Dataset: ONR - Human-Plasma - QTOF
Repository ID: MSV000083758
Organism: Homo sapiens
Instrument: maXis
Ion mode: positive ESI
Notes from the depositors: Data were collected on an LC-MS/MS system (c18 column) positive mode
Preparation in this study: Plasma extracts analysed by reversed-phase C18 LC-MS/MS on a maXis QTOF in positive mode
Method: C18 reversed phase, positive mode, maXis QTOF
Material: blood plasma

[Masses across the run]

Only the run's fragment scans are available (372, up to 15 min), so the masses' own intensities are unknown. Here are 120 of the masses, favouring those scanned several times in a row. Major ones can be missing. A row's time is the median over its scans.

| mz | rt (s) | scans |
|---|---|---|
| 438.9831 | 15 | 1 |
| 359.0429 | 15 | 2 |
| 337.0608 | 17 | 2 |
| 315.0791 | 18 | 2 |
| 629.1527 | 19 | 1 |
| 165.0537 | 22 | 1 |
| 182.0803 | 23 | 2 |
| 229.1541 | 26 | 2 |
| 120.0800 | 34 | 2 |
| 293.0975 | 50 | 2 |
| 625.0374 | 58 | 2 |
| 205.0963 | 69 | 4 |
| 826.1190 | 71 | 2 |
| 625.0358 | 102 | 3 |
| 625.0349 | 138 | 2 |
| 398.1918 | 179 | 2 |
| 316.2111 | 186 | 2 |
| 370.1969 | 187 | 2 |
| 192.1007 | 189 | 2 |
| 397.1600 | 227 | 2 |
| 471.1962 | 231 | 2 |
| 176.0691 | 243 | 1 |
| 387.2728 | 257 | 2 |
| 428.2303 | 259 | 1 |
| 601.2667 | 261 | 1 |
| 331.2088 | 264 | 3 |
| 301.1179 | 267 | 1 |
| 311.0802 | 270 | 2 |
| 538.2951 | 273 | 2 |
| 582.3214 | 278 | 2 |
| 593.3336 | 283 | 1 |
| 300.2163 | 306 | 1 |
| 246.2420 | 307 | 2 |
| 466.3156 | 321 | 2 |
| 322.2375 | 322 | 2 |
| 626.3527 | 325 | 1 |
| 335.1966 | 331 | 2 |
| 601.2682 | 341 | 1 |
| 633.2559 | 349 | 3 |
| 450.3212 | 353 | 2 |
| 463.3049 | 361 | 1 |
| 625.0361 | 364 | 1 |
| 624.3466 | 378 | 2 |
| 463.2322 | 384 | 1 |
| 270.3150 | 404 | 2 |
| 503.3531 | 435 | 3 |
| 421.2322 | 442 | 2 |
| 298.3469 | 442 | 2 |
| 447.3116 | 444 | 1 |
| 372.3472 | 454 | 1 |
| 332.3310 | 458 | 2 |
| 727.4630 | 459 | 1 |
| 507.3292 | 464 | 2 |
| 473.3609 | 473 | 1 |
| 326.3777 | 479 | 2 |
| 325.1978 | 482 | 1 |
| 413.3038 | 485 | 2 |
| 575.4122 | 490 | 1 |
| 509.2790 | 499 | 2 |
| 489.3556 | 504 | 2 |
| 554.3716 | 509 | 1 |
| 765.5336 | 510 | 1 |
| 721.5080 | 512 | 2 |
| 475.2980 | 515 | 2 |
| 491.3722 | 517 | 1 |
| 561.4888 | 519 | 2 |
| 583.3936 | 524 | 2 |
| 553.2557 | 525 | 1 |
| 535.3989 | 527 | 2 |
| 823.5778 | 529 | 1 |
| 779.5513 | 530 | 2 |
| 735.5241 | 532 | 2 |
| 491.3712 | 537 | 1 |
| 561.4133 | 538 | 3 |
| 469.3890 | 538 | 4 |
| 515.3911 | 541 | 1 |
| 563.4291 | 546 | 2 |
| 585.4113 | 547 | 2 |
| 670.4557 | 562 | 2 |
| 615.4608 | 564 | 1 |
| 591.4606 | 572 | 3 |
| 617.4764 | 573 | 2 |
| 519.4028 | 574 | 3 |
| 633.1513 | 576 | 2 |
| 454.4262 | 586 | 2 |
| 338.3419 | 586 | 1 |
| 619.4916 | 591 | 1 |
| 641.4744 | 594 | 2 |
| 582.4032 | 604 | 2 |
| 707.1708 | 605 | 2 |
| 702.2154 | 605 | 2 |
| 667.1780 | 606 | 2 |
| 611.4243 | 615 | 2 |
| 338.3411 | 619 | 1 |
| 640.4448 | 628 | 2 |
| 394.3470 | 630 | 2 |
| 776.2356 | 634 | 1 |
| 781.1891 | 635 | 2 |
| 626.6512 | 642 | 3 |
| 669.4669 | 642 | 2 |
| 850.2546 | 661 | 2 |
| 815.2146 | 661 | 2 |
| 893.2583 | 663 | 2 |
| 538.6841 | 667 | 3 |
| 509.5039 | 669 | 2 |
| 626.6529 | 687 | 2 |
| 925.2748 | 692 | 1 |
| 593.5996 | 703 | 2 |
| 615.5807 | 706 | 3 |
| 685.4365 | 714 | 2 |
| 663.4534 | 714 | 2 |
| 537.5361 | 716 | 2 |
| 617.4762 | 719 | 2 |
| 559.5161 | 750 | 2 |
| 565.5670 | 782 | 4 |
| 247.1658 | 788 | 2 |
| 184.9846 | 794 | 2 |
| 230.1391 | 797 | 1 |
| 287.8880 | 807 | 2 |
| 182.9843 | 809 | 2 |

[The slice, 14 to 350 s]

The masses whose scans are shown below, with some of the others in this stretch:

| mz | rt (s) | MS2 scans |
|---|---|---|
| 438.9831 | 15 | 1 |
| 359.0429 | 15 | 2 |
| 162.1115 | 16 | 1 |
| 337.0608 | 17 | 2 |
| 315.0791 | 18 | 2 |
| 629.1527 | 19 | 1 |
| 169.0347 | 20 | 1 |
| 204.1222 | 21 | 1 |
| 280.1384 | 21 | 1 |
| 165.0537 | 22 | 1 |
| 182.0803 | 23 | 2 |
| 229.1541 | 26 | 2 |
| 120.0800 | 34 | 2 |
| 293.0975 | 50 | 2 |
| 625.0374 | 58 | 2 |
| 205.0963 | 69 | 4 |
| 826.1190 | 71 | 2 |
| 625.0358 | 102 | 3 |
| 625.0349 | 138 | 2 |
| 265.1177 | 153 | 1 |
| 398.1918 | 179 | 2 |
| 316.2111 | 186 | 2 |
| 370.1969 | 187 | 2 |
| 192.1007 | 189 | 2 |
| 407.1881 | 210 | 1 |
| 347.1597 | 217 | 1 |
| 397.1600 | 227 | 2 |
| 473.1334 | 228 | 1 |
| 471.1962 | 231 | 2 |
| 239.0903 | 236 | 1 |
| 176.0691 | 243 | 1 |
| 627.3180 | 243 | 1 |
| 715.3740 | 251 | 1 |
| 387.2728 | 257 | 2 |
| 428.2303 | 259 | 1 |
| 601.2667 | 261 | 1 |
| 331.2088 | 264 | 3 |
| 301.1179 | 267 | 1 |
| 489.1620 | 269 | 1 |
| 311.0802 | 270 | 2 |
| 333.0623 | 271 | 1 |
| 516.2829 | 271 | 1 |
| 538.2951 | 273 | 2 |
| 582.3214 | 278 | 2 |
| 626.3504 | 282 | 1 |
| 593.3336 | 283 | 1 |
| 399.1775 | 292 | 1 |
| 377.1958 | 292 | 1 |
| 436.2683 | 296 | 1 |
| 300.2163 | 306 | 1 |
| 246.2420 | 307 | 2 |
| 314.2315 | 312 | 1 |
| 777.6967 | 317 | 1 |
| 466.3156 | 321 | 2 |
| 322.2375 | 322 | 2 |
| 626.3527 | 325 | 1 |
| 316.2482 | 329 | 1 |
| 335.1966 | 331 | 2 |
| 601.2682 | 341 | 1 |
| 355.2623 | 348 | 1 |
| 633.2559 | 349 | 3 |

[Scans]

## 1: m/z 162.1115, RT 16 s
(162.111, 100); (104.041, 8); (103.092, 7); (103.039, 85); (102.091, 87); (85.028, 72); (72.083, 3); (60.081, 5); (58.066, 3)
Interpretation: Ion formula C7H16NO3+; adduct and structure open.
Annotated peaks: 162.111: precursor | 103.039: C4H7O3+ | 102.091: C5H12NO+ | 85.028: C4H5O2+ | 60.081: C3H10N+

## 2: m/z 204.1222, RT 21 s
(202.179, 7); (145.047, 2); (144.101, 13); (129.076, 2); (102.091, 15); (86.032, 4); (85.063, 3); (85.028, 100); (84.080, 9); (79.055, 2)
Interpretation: Ion formula C9H18NO4+; adduct and structure open.
Annotated peaks: 144.101: C7H14NO2+ | 102.091: C5H12NO+ | 85.028: C4H5O2+ | 84.080: C5H10N+

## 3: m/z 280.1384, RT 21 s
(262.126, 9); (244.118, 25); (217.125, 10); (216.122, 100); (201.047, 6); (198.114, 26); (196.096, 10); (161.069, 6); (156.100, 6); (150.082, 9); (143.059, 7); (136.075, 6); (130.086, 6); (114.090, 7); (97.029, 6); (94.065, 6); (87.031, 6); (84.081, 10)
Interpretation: C11H22NO7+; most likely C11H21NO7 as [M+H]+. No structure assigned. Likely class: Carboxylic acids and derivatives.
Candidates for C11H21NO7 [M+H]+, with the chance of each: CC(C)C(NCC(=O)C(O)C(O)C(O)CO)C(=O)O 0.22 | N-(1-Deoxy-1-fructosyl)valine, CC(C)C(NCC1(O)OC(CO)C(O)C1O)C(=O)O 0.20 | N-(1-deoxy-fructopyranos-1-yl)-valine betaine, CC(C)C(NCC1(O)OCC(O)C(O)C1O)C(=O)O 0.19 | CC(C)C(NC(C=O)C(O)C(O)C(O)CO)C(=O)O 0.08 | something else 0.31
Annotated peaks: 262.126: C11H20NO6+ | 244.118: C11H18NO5+ | 216.122: C10H18NO4+ | 196.096: C10H14NO3+ | 156.100: C8H14NO2+ | 136.075: C8H10NO+ | 130.086: C6H12NO2+ | 114.090: C6H12NO+ | 97.029: C5H5O2+ | 94.065: C6H8N+ | 84.081: C5H10N+

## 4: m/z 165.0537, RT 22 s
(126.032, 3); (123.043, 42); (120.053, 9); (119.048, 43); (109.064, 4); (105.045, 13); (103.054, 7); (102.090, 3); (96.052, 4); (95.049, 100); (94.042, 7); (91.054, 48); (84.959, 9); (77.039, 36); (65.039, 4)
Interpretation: Ion formula C9H9O3+; adduct and structure open.
Annotated peaks: 123.043: C7H7O2+ | 119.048: C8H7O+ | 109.064: C7H9O+ | 103.054: C8H7+ | 95.049: C6H7O+ | 91.054: C7H7+ | 77.039: C6H5+

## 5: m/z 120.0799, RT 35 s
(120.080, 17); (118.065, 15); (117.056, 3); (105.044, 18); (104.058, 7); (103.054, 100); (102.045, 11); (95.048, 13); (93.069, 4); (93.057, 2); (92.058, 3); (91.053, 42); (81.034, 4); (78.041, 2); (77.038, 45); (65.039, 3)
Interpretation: Ion formula C8H10N+; adduct and structure open.
Annotated peaks: 120.080: precursor | 103.054: C8H7+ | 102.045: C8H6+• | 91.053: C7H7+ | 77.038: C6H5+

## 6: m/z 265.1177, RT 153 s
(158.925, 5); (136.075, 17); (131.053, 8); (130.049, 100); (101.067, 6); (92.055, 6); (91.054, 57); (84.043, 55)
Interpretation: Putatively Phenylacetylglutamine (C13H16N2O4, [M+H]+): N=C(O)CCC(N=C(O)Cc1ccccc1)C(=O)O.
Annotated peaks: 136.075: C8H10NO+ | 130.049: C5H8NO3+ | 91.054: C7H7+ benzyl/tropylium | 84.043: C4H6NO+

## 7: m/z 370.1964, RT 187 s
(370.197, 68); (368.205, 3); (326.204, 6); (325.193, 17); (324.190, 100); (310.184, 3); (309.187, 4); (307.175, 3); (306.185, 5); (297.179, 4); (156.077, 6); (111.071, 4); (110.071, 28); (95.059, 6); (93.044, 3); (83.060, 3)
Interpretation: C17H28N3O6+; most likely C17H27N3O6 as [M+H]+. No structure assigned. Likely class: Carboxylic acids and derivatives.
Candidates for C17H27N3O6 [M+H]+, with the chance of each: O=C(O)CCCCCCCCC(O)C(=O)NC(Cc1cnc[nH]1)C(=O)O (in silico) 0.09 | O=C(O)CCCCCCCC(O)CC(=O)NC(Cc1cnc[nH]1)C(=O)O (in silico) 0.05 | something else 0.86
Annotated peaks: 370.197: precursor | 326.204: C16H28N3O4+ | 324.190: C16H26N3O4+ | 297.179: C15H25N2O4+ | 156.077: C6H10N3O2+ | 110.071: C5H8N3+ | 95.059: C5H7N2+

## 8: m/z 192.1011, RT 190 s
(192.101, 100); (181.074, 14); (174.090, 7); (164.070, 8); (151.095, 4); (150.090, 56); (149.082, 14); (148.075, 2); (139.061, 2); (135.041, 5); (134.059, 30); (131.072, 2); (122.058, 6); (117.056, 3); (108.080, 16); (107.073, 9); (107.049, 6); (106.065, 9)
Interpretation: Ion formula C11H14NO2+; adduct and structure open.
Annotated peaks: 192.101: precursor | 174.090: C11H12NO+ | 164.070: C9H10NO2+ | 150.090: C9H12NO+ | 149.082: C9H11NO+• | 134.059: C8H8NO+ | 108.080: C7H10N+ | 107.073: C7H9N+• | 107.049: C7H7O+ | 106.065: C7H8N+

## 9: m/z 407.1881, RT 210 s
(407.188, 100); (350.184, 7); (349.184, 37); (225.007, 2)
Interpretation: Tentative composition C16H32NaO10+.
Annotated peaks: 407.188: precursor | 349.184: C16H29O8+

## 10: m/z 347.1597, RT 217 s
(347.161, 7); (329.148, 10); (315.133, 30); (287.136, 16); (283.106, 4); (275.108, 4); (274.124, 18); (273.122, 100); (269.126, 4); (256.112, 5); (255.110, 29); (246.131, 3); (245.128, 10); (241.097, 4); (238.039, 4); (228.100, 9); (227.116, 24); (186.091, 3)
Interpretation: C18H23N2O5+; most likely C18H22N2O5 as [M+H]+. No structure assigned.
Annotated peaks: 347.161: precursor | 329.148: C18H21N2O4+ | 315.133: C17H19N2O4+ | 287.136: C16H19N2O3+ | 273.122: C15H17N2O3+ | 269.126: C16H17N2O2+ | 255.110: C15H15N2O2+ | 245.128: C14H17N2O2+ | 228.100: C14H14NO2+ | 227.116: C14H15N2O+

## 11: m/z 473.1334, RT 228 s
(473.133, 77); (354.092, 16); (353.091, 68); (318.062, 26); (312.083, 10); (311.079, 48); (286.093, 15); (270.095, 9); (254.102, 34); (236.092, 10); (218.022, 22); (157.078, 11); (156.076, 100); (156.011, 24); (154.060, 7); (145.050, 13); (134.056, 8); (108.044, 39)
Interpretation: C18H25N4O9S+; most likely C18H24N4O9S as [M+H]+. No structure assigned.
Candidates for C18H24N4O9S [M+H]+, with the chance of each: COc1cc(NS(=O)(=O)c2ccc(NC3OC(CO)C(O)C(O)C3O)cc2)nc(OC)n1 (in silico) 0.18 | something else 0.82
Annotated peaks: 473.133: precursor | 353.091: C14H17N4O5S+ | 318.062: C12H16NO7S+ | 311.079: C12H15N4O4S+ | 286.093: C9H20NO7S+ | 156.076: C6H10N3O2+ | 156.011: C6H6NO2S+ | 154.060: C6H8N3O2+ | 134.056: C3H8N3O3+ | 108.044: C6H6NO+

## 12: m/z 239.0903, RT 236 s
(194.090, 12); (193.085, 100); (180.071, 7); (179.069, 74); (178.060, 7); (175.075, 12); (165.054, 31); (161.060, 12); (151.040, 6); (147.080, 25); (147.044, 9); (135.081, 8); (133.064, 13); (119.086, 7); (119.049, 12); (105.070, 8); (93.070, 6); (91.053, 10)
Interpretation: C12H15O5+; most likely C12H14O5 as [M+H]+. No structure assigned.
Candidates for C12H14O5 [M+H]+, with the chance of each: 3-carboxy-4-methyl-5-propylene-2-furanpropanoic acid, CC=Cc1oc(CCC(=O)O)c(C(=O)O)c1C 0.35 | 3,4-dimethyl-5-carboxyethyl-2-furanacrylic acid, Cc1c(C=CC(=O)O)oc(CCC(=O)O)c1C 0.05 | something else 0.60
Annotated peaks: 193.085: C11H13O3+ | 179.069: C10H11O3+ | 175.075: C11H11O2+ | 165.054: C9H9O3+ | 147.080: C10H11O+ | 147.044: C9H7O2+ | 133.064: C9H9O+ | 119.049: C8H7O+ | 105.070: C8H9+ | 93.070: C7H9+ | 91.053: C7H7+

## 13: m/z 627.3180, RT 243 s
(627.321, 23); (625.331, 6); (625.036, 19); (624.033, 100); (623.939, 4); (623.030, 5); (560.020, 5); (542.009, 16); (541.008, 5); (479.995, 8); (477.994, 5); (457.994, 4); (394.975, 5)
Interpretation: Tentative composition C31H43N6O8+. This scan alone may not settle the call. Some main peaks are unassigned, so the spectrum may be mixed.

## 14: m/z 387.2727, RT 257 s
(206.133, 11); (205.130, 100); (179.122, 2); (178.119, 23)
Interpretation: Ion formula C20H36N4NaO2+; adduct and structure open.
Annotated peaks: 205.130: C10H18N2NaO+ | 178.119: C9H17NNaO+

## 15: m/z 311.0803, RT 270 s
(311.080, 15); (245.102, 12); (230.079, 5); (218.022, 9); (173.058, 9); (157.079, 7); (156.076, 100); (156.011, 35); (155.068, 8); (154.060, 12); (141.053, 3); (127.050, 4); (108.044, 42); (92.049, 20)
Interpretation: [M+H]+ of C12H14N4O4S, probably Sulfadimethoxine, COc1cc(NS(=O)(=O)c2ccc(N)cc2)nc(OC)n1. Likely class: Benzene and substituted derivatives.
Candidates for C12H14N4O4S [M+H]+, with the chance of each: Sulfadimethoxine, COc1cc(NS(=O)(=O)c2ccc(N)cc2)nc(OC)n1 0.79 | sulphamoprine, COc1cc(OC)nc(NS(=O)(=O)c2ccc(N)cc2)n1 0.09 | Sulfadoxine, COc1ncnc(NS(=O)(=O)c2ccc(N)cc2)c1OC 0.05 | something else 0.07
Annotated peaks: 311.080: precursor | 245.102: C12H13N4O2+ | 218.022: C6H8N3O4S+ | 156.076: C6H10N3O2+ | 156.011: C6H6NO2S+ | 154.060: C6H8N3O2+ | 127.050: C5H7N2O2+ | 108.044: C6H6NO+ | 92.049: C6H6N+

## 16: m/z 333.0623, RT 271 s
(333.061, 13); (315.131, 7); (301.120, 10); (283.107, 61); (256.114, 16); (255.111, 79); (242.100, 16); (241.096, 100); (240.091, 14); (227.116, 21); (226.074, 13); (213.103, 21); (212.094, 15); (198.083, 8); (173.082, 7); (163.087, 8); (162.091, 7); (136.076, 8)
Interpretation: Elutes with scan 15, and the two masses fit one molecule, C12H14N4O4S, as [M+H]+ there and [M+Na]+ here. The ion is then C12H14N4NaO4S+.

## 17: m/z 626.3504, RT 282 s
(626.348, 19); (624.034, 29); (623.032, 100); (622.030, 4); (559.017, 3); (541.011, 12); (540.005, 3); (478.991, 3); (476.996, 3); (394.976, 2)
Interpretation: Tentative composition C32H52NO11+. This scan alone may not settle the call. Some main peaks are unassigned, so the spectrum may be mixed.

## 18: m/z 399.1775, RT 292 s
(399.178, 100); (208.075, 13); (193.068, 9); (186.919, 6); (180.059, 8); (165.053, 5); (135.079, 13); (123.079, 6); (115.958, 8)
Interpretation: Tentative composition C21H28NaO6+. This scan alone may not settle the call.

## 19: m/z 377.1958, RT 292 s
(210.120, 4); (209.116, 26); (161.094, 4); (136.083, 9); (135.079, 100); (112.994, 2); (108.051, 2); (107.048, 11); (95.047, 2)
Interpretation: C21H28O6, seen as [M+H]+. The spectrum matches Bisphenol A bis(2,3-dihydroxypropyl) ether, CC(C)(c1ccc(OCC(O)CO)cc1)c1ccc(OCC(O)CO)cc1 (MSI level 2).
Annotated peaks: 209.116: C12H17O3+ | 161.094: C11H13O+ | 135.079: C9H11O+ | 107.048: C7H7O+

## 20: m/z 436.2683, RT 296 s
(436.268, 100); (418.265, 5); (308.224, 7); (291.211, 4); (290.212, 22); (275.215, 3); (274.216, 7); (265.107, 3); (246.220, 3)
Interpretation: Ion formula C24H38NO6+; adduct and structure open.
Annotated peaks: 436.268: precursor | 291.211: C22H27+ | 290.212: C18H28NO2+ | 274.216: C18H28NO+ | 265.107: C14H17O5+ | 246.220: C17H28N+

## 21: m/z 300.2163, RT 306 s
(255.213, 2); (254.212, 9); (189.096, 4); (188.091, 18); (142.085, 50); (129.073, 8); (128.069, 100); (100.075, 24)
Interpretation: C16H30NO4+; most likely C16H29NO4 as [M+H]+. No structure assigned.
Candidates for C16H29NO4 [M+H]+, with the chance of each: 4-(2-ethylhexoxy)-4-oxo-2-pyrrolidin-1-ylbutanoic acid, CCCCC(CC)COC(=O)CC(C(=O)O)N1CCCC1 0.22 | CCCCC(CC)COC(=O)CCN1CCCC1C(=O)O (in silico) 0.08 | something else 0.70
Annotated peaks: 188.091: C8H14NO4+ | 142.085: C7H12NO2+ | 128.069: C6H10NO2+ | 100.075: C5H10NO+

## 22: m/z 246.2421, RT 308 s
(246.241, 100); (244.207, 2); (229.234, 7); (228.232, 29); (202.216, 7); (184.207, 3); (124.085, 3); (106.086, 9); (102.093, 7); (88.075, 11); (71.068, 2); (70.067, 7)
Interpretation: Ion formula C14H32NO2+; adduct and structure open.
Annotated peaks: 246.241: precursor | 228.232: C14H30NO+ | 202.216: C12H28NO+

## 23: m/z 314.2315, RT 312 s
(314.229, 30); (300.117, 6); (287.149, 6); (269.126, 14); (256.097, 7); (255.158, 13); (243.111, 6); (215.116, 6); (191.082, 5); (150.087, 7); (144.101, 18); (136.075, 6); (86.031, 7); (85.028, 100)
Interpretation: Level 3: CAR 10:1 | C17H31NO4 | [M+H]+.
Annotated peaks: 314.229: precursor | 255.158: C14H23O4+ | 144.101: C7H14NO2+ | 136.075: C8H10NO+ | 85.028: C4H5O2+

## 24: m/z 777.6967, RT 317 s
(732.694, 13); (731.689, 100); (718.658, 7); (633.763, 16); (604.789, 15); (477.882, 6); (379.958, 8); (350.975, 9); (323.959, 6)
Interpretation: Ion formula C47H94NaO6+; adduct and structure open.
Annotated peaks: 731.689: C46H92NaO4+

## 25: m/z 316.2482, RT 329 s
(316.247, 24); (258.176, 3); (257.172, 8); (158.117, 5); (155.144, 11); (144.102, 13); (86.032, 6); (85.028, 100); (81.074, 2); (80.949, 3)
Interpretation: Fragments are those of a acylcarnitine. Mass fits CAR 10:0, C17H33NO4, as [M+H]+. The spectrum gives chain length, not branching or attachment site.
Annotated peaks: 316.247: precursor | 257.172: C14H25O4+ | 158.117: C8H16NO2+ | 85.028: C4H5O2+

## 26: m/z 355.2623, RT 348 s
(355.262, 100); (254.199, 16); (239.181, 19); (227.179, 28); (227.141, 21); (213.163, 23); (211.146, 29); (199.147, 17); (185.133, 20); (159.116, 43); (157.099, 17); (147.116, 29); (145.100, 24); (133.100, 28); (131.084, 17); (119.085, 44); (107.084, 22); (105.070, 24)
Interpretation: Ion formula C24H35O2+; adduct and structure open. Likely class: Steroids and steroid derivatives.
Annotated peaks: 355.262: precursor | 227.179: C17H23+ | 227.141: C16H19O+ | 213.163: C16H21+ | 211.146: C16H19+ | 199.147: C15H19+ | 159.116: C12H15+ | 147.116: C11H15+ | 145.100: C11H13+ | 133.100: C10H13+ | 131.084: C10H11+ | 119.085: C9H11+ | 107.084: C8H11+ | 105.070: C8H9+

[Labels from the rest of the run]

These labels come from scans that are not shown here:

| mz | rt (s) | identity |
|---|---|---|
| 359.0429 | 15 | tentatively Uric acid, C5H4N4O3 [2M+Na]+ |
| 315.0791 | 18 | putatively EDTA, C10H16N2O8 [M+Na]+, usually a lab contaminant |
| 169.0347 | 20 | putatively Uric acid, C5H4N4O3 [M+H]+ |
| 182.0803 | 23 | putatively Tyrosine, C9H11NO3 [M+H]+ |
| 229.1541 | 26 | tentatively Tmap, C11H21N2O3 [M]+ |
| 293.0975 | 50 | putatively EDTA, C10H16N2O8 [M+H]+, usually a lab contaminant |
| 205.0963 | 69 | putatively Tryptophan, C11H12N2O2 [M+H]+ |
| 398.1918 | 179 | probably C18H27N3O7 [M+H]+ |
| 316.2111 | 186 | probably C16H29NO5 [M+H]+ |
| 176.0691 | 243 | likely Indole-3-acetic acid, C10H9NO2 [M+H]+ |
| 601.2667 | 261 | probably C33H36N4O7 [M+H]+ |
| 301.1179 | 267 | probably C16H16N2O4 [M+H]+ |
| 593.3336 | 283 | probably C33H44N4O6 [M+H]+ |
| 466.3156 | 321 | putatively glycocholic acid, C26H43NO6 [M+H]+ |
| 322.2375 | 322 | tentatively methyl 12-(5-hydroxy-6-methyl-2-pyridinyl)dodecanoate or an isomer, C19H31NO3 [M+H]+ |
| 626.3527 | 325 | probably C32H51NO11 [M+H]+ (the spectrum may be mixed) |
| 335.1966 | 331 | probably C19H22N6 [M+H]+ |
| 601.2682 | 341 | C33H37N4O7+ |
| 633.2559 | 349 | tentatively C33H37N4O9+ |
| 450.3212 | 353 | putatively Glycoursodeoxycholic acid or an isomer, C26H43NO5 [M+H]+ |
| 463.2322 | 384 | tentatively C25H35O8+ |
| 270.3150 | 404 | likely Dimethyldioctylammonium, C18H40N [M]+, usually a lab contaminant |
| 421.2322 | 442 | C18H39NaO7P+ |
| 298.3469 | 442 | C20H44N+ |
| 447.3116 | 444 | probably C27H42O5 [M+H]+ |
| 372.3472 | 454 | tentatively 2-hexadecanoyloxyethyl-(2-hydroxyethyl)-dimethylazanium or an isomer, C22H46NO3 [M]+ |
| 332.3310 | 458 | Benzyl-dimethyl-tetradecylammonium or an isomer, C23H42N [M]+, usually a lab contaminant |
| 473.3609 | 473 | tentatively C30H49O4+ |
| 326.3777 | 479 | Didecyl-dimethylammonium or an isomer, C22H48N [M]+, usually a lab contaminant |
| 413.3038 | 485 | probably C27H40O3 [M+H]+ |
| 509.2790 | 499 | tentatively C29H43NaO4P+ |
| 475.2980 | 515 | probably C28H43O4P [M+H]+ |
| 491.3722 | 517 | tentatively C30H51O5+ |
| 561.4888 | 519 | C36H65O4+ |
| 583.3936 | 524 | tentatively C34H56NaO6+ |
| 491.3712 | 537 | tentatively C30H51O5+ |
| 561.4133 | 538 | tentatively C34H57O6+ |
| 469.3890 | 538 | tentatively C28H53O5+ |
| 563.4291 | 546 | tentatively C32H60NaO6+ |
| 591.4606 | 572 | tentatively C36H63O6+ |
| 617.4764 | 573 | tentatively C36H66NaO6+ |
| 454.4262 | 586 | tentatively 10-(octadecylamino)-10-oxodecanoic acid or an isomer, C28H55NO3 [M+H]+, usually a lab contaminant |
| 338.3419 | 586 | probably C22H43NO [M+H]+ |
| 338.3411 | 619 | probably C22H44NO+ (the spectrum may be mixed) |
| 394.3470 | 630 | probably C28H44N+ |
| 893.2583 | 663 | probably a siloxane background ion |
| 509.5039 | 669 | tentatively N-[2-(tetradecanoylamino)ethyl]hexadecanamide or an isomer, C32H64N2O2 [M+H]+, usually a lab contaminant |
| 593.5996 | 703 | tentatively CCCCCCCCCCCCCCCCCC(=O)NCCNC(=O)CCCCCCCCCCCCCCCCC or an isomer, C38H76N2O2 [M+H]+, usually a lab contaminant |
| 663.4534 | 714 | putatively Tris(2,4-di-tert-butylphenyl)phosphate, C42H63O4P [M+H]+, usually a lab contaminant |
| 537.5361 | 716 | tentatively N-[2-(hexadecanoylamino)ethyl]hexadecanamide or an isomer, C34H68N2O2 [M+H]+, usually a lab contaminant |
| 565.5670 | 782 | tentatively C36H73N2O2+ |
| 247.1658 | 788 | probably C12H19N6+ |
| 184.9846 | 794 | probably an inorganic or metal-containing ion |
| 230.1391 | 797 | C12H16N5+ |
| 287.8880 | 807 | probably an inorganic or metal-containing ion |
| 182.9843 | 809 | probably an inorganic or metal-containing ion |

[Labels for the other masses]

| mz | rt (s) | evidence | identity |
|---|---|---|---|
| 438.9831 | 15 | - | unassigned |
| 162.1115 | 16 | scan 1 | C7H16NO3+ |
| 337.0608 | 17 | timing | probably [M+2Na-H]+ of the molecule that gives 315.0791 (putatively EDTA), usually a lab contaminant |
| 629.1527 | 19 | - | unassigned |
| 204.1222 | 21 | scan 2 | C9H18NO4+ |
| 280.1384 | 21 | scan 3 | probably C11H21NO7 [M+H]+ |
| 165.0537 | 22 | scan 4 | C9H9O3+ |
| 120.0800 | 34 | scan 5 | C8H10N+ |
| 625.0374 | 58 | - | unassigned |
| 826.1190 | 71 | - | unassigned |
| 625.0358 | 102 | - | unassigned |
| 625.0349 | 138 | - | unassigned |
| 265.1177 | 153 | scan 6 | putatively Phenylacetylglutamine, C13H16N2O4 [M+H]+ |
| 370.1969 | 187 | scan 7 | probably C17H27N3O6 [M+H]+ |
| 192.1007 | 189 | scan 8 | C11H14NO2+ |
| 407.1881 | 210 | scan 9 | tentatively C16H32NaO10+ |
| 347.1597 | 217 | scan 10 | probably C18H22N2O5 [M+H]+ |
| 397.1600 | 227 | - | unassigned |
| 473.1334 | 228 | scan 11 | probably C18H24N4O9S [M+H]+ |
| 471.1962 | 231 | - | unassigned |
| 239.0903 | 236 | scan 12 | probably C12H14O5 [M+H]+ |
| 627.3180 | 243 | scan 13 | tentatively C31H43N6O8+ (the spectrum may be mixed) |
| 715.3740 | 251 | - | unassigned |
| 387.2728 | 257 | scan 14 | C20H36N4NaO2+ |
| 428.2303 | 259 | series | likely a PEG-type polymer or detergent, in a series with steps of C2H4O |
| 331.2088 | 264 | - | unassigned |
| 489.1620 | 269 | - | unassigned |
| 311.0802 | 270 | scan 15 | likely Sulfadimethoxine, C12H14N4O4S [M+H]+, often an added standard |
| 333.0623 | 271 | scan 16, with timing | probably [M+Na]+ of the molecule that gives 311.0802 (likely Sulfadimethoxine), often an added standard |
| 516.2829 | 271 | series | likely a PEG-type polymer or detergent, in a series with steps of C2H4O |
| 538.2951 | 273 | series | likely a PEG-type polymer or detergent, in a series with steps of C2H4O |
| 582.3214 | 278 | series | likely a PEG-type polymer or detergent, in a series with steps of C2H4O |
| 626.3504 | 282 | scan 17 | tentatively C32H52NO11+ (the spectrum may be mixed), in a PEG-type series, so probably a contaminant |
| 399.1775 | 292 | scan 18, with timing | probably [M+Na]+ of the molecule that gives 377.1958 (putatively Bisphenol A bis(2,3-dihydroxypropyl) ether), usually a lab contaminant |
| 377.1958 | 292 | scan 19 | putatively Bisphenol A bis(2,3-dihydroxypropyl) ether, C21H28O6 [M+H]+, usually a lab contaminant |
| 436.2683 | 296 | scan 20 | C24H38NO6+ |
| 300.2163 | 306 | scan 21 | probably C16H29NO4 [M+H]+ |
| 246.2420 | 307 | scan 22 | C14H32NO2+ |
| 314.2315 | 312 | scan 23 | CAR 10:1, C17H31NO4 [M+H]+ |
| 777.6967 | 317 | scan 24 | C47H94NaO6+ |
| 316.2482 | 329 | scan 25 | CAR 10:0, C17H33NO4 [M+H]+ |
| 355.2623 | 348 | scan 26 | C24H35O2+ |
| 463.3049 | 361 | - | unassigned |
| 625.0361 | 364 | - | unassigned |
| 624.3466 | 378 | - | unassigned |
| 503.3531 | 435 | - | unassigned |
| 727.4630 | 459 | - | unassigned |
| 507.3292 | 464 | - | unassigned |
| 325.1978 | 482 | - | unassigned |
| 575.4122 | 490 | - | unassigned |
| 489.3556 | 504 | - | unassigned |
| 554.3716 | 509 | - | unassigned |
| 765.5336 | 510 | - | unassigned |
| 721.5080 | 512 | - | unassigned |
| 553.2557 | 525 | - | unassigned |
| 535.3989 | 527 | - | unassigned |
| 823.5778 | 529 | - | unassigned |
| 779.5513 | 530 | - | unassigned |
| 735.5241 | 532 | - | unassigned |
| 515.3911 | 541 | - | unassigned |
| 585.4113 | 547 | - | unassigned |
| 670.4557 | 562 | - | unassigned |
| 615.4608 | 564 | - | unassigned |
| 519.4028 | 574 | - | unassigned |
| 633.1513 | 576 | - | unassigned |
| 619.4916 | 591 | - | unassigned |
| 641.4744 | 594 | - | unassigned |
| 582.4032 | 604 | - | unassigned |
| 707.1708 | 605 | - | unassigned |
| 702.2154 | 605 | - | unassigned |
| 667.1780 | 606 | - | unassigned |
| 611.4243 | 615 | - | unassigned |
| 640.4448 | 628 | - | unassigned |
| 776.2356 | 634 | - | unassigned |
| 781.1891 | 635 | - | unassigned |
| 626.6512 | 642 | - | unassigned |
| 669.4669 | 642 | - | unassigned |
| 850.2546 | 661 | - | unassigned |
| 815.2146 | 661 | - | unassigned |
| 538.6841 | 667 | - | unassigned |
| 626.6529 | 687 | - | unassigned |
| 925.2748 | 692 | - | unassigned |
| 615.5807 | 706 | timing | probably [M+Na]+ of the molecule that gives 593.5996 (C38H76N2O2), usually a lab contaminant |
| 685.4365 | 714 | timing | probably [M+Na]+ of the molecule that gives 663.4534 (putatively Tris(2,4-di-tert-butylphenyl)phosphate), usually a lab contaminant |
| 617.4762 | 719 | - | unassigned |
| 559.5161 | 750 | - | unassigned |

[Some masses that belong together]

- At 18 s, 2 masses probably come from one molecule, putatively EDTA (C10H16N2O8), usually a lab contaminant: 315.0791 [M+Na]+ and 337.0608 [M+2Na-H]+.
- At 270 s, 2 masses probably come from one molecule, likely Sulfadimethoxine (C12H14N4O4S), often an added standard: 311.0802 [M+H]+ and 333.0623 [M+Na]+.
- At 292 s, 2 masses probably come from one molecule, putatively Bisphenol A bis(2,3-dihydroxypropyl) ether (C21H28O6), usually a lab contaminant: 377.1958 [M+H]+ and 399.1775 [M+Na]+.
- At 703 s, 2 masses probably come from one molecule, tentatively CCCCCCCCCCCCCCCCCC(=O)NCCNC(=O)CCCCCCCCCCCCCCCCC or an isomer (C38H76N2O2), usually a lab contaminant: 593.5996 [M+H]+ and 615.5807 [M+Na]+.
- At 714 s, 2 masses probably come from one molecule, putatively Tris(2,4-di-tert-butylphenyl)phosphate (C42H63O4P), usually a lab contaminant: 663.4534 [M+H]+ and 685.4365 [M+Na]+.